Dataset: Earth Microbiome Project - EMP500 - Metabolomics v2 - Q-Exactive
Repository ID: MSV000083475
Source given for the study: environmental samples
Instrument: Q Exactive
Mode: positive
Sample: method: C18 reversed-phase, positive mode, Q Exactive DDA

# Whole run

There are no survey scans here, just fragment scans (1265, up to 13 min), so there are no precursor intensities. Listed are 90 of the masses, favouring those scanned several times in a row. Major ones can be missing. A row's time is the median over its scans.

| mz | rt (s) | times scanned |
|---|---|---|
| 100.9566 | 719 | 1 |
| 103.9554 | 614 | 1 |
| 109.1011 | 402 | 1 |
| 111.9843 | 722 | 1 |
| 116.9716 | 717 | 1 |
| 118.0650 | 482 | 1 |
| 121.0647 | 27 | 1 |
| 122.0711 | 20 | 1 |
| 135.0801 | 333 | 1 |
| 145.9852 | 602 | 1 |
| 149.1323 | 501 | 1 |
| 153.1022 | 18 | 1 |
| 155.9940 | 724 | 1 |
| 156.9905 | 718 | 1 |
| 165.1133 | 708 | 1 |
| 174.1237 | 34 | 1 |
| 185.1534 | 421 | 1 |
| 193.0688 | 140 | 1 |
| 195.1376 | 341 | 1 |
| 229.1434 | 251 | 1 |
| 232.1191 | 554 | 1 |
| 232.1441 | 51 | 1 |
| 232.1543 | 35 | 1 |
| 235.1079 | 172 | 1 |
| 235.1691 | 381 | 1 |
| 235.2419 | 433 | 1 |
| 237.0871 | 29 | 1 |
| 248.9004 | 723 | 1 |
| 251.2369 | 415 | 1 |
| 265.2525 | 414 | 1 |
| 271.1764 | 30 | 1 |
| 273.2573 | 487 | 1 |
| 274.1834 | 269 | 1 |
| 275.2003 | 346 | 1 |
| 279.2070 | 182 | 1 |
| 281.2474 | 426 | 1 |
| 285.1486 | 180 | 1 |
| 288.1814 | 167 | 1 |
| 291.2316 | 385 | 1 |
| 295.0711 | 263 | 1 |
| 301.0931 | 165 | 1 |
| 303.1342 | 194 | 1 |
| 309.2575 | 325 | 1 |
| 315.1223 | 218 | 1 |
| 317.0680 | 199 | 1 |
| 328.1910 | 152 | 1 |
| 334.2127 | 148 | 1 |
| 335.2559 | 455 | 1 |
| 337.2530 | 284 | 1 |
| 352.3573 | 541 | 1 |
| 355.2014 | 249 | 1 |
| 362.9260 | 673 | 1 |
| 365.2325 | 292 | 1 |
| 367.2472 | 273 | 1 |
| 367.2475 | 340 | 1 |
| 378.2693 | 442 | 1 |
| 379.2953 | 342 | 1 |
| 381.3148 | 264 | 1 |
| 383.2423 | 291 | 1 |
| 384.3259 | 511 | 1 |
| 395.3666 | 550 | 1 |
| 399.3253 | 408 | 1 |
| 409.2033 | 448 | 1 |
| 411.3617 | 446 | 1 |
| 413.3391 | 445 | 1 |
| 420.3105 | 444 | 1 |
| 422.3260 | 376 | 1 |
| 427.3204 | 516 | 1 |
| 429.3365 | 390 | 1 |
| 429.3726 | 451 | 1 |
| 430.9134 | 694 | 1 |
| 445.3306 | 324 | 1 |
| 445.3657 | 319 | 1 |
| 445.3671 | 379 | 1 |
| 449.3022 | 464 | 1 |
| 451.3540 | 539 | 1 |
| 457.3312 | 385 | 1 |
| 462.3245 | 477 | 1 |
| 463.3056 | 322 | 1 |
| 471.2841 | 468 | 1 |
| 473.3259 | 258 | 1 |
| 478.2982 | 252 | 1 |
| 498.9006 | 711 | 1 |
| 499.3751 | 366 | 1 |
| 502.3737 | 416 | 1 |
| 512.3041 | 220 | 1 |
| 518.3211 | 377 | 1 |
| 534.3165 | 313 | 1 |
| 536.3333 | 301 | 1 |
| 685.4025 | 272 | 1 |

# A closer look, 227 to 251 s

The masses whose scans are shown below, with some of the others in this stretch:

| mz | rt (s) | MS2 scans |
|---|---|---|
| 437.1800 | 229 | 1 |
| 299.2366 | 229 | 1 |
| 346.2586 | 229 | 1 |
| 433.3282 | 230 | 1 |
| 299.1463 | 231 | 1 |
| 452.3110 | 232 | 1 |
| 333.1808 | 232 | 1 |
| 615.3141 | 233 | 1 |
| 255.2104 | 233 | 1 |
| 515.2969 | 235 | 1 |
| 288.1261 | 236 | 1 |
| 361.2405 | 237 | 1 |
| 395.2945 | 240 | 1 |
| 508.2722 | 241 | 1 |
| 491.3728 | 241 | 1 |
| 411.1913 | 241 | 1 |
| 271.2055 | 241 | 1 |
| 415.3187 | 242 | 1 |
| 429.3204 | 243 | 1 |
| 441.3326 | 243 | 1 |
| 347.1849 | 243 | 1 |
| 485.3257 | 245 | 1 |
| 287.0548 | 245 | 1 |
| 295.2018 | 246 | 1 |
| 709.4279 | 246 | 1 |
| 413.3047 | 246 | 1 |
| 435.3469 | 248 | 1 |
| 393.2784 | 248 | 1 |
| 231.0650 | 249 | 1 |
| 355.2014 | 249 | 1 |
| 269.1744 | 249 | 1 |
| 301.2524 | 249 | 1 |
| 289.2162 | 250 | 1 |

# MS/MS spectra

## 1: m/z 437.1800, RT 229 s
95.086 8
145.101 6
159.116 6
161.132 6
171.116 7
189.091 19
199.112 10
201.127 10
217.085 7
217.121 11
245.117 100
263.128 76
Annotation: Likely formula C22H28O9 ([M+H]+, ion C22H29O9+). (p = 0.79).
Annotated peaks:
  95.086 = C7H11+
  145.101 = C11H13+
  159.116 = C12H15+
  161.132 = C12H17+
  171.116 = C13H15+
  189.091 = C12H13O2+
  199.112 = C14H15O+
  201.127 = C14H17O+
  217.085 = C13H13O3+
  245.117 = C15H17O3+ (C7H12O6 lost)
  263.128 = C15H19O4+ (C7H10O5 lost)

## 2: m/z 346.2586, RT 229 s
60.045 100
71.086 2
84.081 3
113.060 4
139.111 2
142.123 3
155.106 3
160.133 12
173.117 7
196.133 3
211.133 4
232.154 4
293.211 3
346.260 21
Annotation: Tentative composition C18H36NO5+. A better scan would help confirm this. (p = 0.82).
Annotated peaks:
  60.045 = C2H6NO+
  160.133 = C8H18NO2+ (C10H18O3 lost)
  173.117 = C9H17O3+ (C9H19NO2 lost)
  232.154 = C11H22NO4+ (C7H14O lost)
  346.260 = C18H36NO5+ (precursor)

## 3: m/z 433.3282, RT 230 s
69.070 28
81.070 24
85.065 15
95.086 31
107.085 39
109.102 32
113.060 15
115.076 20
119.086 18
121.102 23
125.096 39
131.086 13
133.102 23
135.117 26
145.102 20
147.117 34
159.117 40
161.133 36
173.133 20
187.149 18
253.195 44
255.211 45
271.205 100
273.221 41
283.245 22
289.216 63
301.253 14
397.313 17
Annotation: Fragments with one fitting formula: 161.133 C12H17+, 159.117 C12H15+, 147.117 C11H15+, 125.096 C8H13O+, 119.086 C9H11+, 113.060 C6H9O2+, 109.102 C8H13+, 107.085 C8H11+, 85.065 C5H9O+. Formula: undetermined. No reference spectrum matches.

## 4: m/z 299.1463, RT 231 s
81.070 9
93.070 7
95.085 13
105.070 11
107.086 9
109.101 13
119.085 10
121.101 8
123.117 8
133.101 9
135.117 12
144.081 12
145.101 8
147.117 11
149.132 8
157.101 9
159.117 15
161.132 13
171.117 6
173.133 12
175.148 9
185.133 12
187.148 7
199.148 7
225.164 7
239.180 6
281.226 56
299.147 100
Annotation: Fragments with one fitting formula: 171.117 C13H15+, 161.132 C12H17+, 159.117 C12H15+, 157.101 C12H13+, 149.132 C11H17+, 147.117 C11H15+, 145.101 C11H13+, 144.081 C10H10N+, 133.101 C10H13+, 123.117 C9H15+, 119.085 C9H11+, 109.101 C8H13+, 107.086 C8H11+, 105.070 C8H9+, 95.085 C7H11+, 93.070 C7H9+, 81.070 C6H9+. Formula: undetermined. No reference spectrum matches.

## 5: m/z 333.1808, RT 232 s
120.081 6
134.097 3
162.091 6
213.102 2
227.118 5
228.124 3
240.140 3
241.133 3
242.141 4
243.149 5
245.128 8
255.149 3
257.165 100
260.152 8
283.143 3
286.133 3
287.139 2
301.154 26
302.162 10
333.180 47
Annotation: Likely formula C18H24N2O4 ([M+H]+, ion C18H25N2O4+). (p = 0.97).
Annotated peaks:
  120.081 = C8H10N+
  162.091 = C10H12NO+ (C8H13NO3 lost)
  227.118 = C14H15N2O+ (C4H10O3 lost)
  243.149 = C15H19N2O+ (C3H6O3 lost)
  245.128 = C14H17N2O2+ (C4H8O2 lost)
  257.165 = C16H21N2O+ (C2H4O3 lost)
  301.154 = C17H21N2O3+ (CH4O lost)
  302.162 = C17H22N2O3+•
  333.180 = C18H25N2O4+ (precursor)

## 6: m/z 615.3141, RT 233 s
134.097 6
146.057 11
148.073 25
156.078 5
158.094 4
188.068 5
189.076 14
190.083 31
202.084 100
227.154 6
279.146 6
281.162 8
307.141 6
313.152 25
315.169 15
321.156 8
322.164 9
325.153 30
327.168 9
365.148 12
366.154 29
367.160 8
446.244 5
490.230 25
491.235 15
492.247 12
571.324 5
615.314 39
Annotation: Tentatively Urobilinogen, CCC1=C(C)C(Cc2[nH]c(Cc3[nH]c(CC4NC(=O)C(C)=C4CC)c(C)c3CCC(=O)O)c(CCC(=O)O)c2C)NC1=O (C33H44N4O6, [M+Na]+). (p = 0.63). Likely class: Tetrapyrroles and derivatives.
Annotated peaks:
  134.097 = C9H12N+
  146.057 = C7H9NNaO+
  148.073 = C7H11NNaO+
  156.078 = C9H11NNa+
  158.094 = C9H13NNa+
  188.068 = C9H11NNaO2+
  190.083 = C9H13NNaO2+
  202.084 = C10H13NNaO2+
  227.154 = C15H19N2+
  279.146 = C16H20N2NaO+
  281.162 = C16H22N2NaO+
  313.152 = C16H22N2NaO3+
  322.164 = C17H24NO5+
  325.153 = C17H22N2NaO3+
  327.168 = C17H24N2NaO3+
  365.148 = C19H22N2NaO4+
  446.244 = C27H32N3O3+ (C6H12NNaO3 lost)
  490.230 = C26H33N3NaO5+ (C7H11NO lost)
  492.247 = C26H35N3NaO5+ (C7H9NO lost)
  571.324 = C32H44N4NaO4+ (CO2 lost)
  615.314 = C33H44N4NaO6+ (precursor)
Candidates for C33H44N4O6 [M+Na]+, with the chance of each:
  Urobilinogen, CCC1=C(C)C(Cc2[nH]c(Cc3[nH]c(CC4NC(=O)C(C)=C4CC)c(C)c3CCC(=O)O)c(CCC(=O)O)c2C)NC1=O 0.63
  CCC1=C(C)C(Cc2[nH]c(Cc3[nH]c(CC4NC(=O)C(CC)=C4C)c(C)c3CCC(=O)O)c(CCC(=O)O)c2C)NC1=O 0.04
  other 0.33

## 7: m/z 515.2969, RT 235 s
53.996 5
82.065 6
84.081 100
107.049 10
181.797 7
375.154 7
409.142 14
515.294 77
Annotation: Fragments with one fitting formula: 107.049 C7H7O+, 84.081 C5H10N+, 82.065 C5H8N+. Commonly read as 84.081 (lysine or pipecolate immonium), though other structures fit. Formula: undetermined. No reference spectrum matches.

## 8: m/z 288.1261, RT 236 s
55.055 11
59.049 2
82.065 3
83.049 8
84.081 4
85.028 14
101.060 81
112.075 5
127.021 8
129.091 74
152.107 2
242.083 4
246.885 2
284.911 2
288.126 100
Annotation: Tentative formulas, best first: C13H22NO4S+ 0.86. The first would be C13H21NO4S as [M+H]+. Under C13H22NO4S+: peaks explained: 129.091 C7H13O2+, 127.021 C6H7OS+, 112.075 C6H10NO+, 101.060 C5H9O2+, 85.028 C4H5O2+, 84.081 C5H10N+, 83.049 C5H7O+, 55.055 C4H7+. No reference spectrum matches.

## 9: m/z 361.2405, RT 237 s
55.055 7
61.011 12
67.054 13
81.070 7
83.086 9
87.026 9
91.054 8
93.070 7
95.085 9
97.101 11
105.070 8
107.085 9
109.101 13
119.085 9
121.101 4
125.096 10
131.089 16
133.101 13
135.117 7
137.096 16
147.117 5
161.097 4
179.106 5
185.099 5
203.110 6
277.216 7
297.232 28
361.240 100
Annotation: Fragments with one fitting formula: 147.117 C11H15+, 137.096 C9H13O+, 133.101 C10H13+, 125.096 C8H13O+, 119.085 C9H11+, 109.101 C8H13+, 107.085 C8H11+, 105.070 C8H9+, 97.101 C7H13+, 95.085 C7H11+, 93.070 C7H9+, 91.054 C7H7+, 83.086 C6H11+, 81.070 C6H9+, 67.054 C5H7+, 55.055 C4H7+. Commonly read as 91.054 (benzyl or tropylium), though other structures fit. Formula: undetermined. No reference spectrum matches.

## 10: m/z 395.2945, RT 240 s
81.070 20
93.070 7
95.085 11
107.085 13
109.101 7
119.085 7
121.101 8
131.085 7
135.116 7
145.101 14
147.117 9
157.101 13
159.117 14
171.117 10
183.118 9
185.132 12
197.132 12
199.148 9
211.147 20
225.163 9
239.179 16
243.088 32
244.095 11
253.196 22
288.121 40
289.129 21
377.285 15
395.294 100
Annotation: Neutral losses: H2O to 377.285. Fragments with one fitting formula: 171.117 C13H15+, 159.117 C12H15+, 157.101 C12H13+, 147.117 C11H15+, 145.101 C11H13+, 131.085 C10H11+, 119.085 C9H11+, 109.101 C8H13+, 107.085 C8H11+, 95.085 C7H11+, 93.070 C7H9+, 81.070 C6H9+. Formula: undetermined. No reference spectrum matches.

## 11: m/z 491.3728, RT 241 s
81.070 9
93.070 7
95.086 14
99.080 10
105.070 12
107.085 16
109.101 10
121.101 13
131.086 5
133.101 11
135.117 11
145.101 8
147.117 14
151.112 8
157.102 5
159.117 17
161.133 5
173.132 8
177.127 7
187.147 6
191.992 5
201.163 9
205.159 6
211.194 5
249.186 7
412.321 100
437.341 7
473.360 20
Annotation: The ion is C30H51O5+. (p = 0.97).
Annotated peaks:
  81.070 = C6H9+
  93.070 = C7H9+
  95.086 = C7H11+
  99.080 = C6H11O+
  105.070 = C8H9+
  107.085 = C8H11+
  109.101 = C8H13+
  131.086 = C10H11+
  133.101 = C10H13+
  145.101 = C11H13+
  147.117 = C11H15+
  151.112 = C10H15O+
  159.117 = C12H15+
  161.133 = C12H17+
  173.132 = C13H17+
  177.127 = C12H17O+
  187.147 = C14H19+
  201.163 = C15H21+
  205.159 = C14H21O+
  249.186 = C16H25O2+
  437.341 = C30H45O2+ (3 H2O lost)
Candidates for C30H50O5 [M+H]+, with the chance of each:
  Alisol A, CC(CC(O)C(O)C(C)(C)O)C1=C2CC(O)C3C4(C)CCC(=O)C(C)(C)C4CCC3(C)C2(C)CC1 0.10
  other 0.90

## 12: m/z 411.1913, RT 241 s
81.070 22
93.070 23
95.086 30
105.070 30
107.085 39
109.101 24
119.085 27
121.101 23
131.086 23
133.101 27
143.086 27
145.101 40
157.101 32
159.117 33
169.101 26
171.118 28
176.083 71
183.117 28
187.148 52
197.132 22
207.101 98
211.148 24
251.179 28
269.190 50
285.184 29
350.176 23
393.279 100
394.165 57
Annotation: Tentative composition C23H27N2O5+. A better scan would help confirm this. (p = 0.82).
Annotated peaks:
  81.070 = C6H9+
  93.070 = C7H9+
  95.086 = C7H11+
  105.070 = C8H9+
  107.085 = C8H11+
  109.101 = C8H13+
  119.085 = C9H11+
  131.086 = C10H11+
  133.101 = C10H13+
  143.086 = C11H11+
  145.101 = C11H13+
  157.101 = C12H13+
  159.117 = C12H15+
  169.101 = C13H13+
  171.118 = C13H15+
  176.083 = C11H12O2+•
  183.117 = C14H15+
  187.148 = C14H19+
  197.132 = C15H17+
  207.101 = C12H15O3+
  211.148 = C16H19+
  251.179 = C19H23+ (C4H4N2O5 lost)
  269.190 = C19H25O+ (C4H2N2O4 lost)
  285.184 = C19H25O2+ (C4H2N2O3 lost)
  350.176 = C22H24NO3+ (CH3NO2 lost)
  394.165 = C23H24NO5+ (NH3 lost)

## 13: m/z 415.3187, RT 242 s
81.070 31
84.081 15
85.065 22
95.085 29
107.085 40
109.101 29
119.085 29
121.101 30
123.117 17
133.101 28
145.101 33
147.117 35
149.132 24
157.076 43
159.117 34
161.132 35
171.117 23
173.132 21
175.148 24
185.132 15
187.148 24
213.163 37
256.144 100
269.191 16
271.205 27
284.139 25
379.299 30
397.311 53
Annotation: Fragments with one fitting formula: 173.132 C13H17+, 171.117 C13H15+, 161.132 C12H17+, 159.117 C12H15+, 157.076 C10H9N2+, 149.132 C11H17+, 147.117 C11H15+, 145.101 C11H13+, 133.101 C10H13+, 123.117 C9H15+, 119.085 C9H11+, 109.101 C8H13+, 107.085 C8H11+, 95.085 C7H11+, 85.065 C5H9O+, 84.081 C5H10N+, 81.070 C6H9+. Formula: undetermined. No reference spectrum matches.

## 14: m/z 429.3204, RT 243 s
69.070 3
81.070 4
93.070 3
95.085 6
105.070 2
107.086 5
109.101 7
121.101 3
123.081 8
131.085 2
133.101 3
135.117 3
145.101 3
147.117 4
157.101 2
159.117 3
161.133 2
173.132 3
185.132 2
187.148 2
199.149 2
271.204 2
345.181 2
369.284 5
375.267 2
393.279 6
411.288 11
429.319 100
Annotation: Tentative composition C24H45O6+. (p = 0.54).
Annotated peaks:
  69.070 = C5H9+
  81.070 = C6H9+
  93.070 = C7H9+
  95.085 = C7H11+
  105.070 = C8H9+
  107.086 = C8H11+
  109.101 = C8H13+
  123.081 = C8H11O+
  131.085 = C10H11+
  133.101 = C10H13+
  145.101 = C11H13+
  147.117 = C11H15+
  157.101 = C12H13+
  159.117 = C12H15+
  161.133 = C12H17+
  173.132 = C13H17+
  185.132 = C14H17+
  187.148 = C14H19+
  429.319 = C24H45O6+ (precursor)

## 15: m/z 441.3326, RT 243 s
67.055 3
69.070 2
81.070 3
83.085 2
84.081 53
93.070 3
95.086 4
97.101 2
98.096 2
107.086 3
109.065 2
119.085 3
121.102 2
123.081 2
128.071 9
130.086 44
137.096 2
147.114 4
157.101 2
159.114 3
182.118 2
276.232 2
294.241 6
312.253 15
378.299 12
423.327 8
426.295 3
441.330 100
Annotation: Likely formula C24H44N2O5 ([M+H]+, ion C24H45N2O5+). (p = 0.91). Likely class: Carboxylic acids and derivatives.
Annotated peaks:
  67.055 = C5H7+
  69.070 = C5H9+
  81.070 = C6H9+
  84.081 = C5H10N+
  93.070 = C7H9+
  95.086 = C7H11+
  107.086 = C8H11+
  119.085 = C9H11+
  128.071 = C6H10NO2+
  130.086 = C6H12NO2+
  147.114 = C6H15N2O2+
  312.253 = C18H34NO3+ (C6H11NO2 lost)
  378.299 = C23H40NO3+ (CH5NO2 lost)
  441.330 = C24H45N2O5+ (precursor)

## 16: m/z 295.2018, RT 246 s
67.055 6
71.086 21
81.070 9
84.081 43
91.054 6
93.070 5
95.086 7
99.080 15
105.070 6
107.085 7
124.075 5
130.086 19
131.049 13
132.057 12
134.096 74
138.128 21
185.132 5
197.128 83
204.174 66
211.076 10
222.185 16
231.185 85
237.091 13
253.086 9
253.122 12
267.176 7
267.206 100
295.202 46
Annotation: Neutral losses: CO to 267.206, CH2O2 + H2O to 231.185. Fragments with one fitting formula: 138.128 C9H16N+, 134.096 C9H12N+, 130.086 C6H12NO2+, 107.085 C8H11+, 105.070 C8H9+, 99.080 C6H11O+, 95.086 C7H11+, 91.054 C7H7+, 84.081 C5H10N+, 81.070 C6H9+, 71.086 C5H11+, 67.055 C5H7+. Commonly read as 84.081 (lysine or pipecolate immonium), though other structures fit. Tentative formulas, best first: C16H27N2O3+ 0.42. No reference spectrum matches.

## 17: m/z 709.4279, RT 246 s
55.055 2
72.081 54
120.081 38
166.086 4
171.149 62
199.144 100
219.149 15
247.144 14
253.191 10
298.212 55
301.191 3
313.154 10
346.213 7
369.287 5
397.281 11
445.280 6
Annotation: Likely formula C38H56N6O7 ([M+H]+, ion C38H57N6O7+). (p = 1.00). Likely class: Carboxylic acids and derivatives.
Annotated peaks:
  72.081 = C4H10N+
  120.081 = C8H10N+
  166.086 = C9H12NO2+
  171.149 = C9H19N2O+
  199.144 = C10H19N2O2+
  219.149 = C13H19N2O+
  247.144 = C14H19N2O2+
  253.191 = C14H25N2O2+
  298.212 = C15H28N3O3+
  313.154 = C18H21N2O3+
  346.213 = C19H28N3O3+
  397.281 = C20H37N4O4+
  445.280 = C24H37N4O4+
Candidates for C38H56N6O7 [M+H]+, with the chance of each:
  CC(C)C(N)C(=O)NC(C(=O)NC(C(=O)NC(C(=O)NC(Cc1ccccc1)C(=O)NC(Cc1ccccc1)C(=O)O)C(C)C)C(C)C)C(C)C (in silico) 0.22
  other 0.78

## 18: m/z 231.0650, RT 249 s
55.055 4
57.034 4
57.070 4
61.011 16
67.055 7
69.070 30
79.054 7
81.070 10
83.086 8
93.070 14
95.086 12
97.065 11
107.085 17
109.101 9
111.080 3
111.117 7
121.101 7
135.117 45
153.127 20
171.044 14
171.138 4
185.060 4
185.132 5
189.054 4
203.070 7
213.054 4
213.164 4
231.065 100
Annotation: Tentative composition C13H11O4+.

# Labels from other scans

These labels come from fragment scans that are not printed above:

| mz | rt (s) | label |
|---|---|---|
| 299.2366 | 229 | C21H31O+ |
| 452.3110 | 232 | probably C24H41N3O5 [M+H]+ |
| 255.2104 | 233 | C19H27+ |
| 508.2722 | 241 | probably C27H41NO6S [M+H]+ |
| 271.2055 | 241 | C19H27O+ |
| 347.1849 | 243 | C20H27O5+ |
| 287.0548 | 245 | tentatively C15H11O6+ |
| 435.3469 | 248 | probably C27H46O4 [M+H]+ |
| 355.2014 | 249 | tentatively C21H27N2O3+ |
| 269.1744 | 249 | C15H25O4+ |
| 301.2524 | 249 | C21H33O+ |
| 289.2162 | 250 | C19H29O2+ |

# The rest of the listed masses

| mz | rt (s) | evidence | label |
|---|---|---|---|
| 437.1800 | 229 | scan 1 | probably C22H28O9 [M+H]+ |
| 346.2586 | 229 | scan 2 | tentatively C18H36NO5+ |
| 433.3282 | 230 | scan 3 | unassigned |
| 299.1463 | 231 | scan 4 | unassigned |
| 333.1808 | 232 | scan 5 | probably C18H24N2O4 [M+H]+ |
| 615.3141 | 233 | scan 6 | tentatively Urobilinogen, C33H44N4O6 [M+Na]+ |
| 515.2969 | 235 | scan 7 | unassigned |
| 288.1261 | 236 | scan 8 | unassigned |
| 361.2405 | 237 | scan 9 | unassigned |
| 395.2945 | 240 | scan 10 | unassigned |
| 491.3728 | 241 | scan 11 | C30H51O5+ |
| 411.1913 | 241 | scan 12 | tentatively C23H27N2O5+ |
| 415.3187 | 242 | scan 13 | unassigned |
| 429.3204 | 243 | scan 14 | tentatively C24H45O6+ |
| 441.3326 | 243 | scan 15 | probably C24H44N2O5 [M+H]+ |
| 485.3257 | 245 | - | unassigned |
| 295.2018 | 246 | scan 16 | unassigned |
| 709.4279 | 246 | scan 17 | probably C38H56N6O7 [M+H]+ |
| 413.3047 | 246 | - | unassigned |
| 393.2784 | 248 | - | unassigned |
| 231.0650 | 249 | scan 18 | tentatively C13H11O4+ |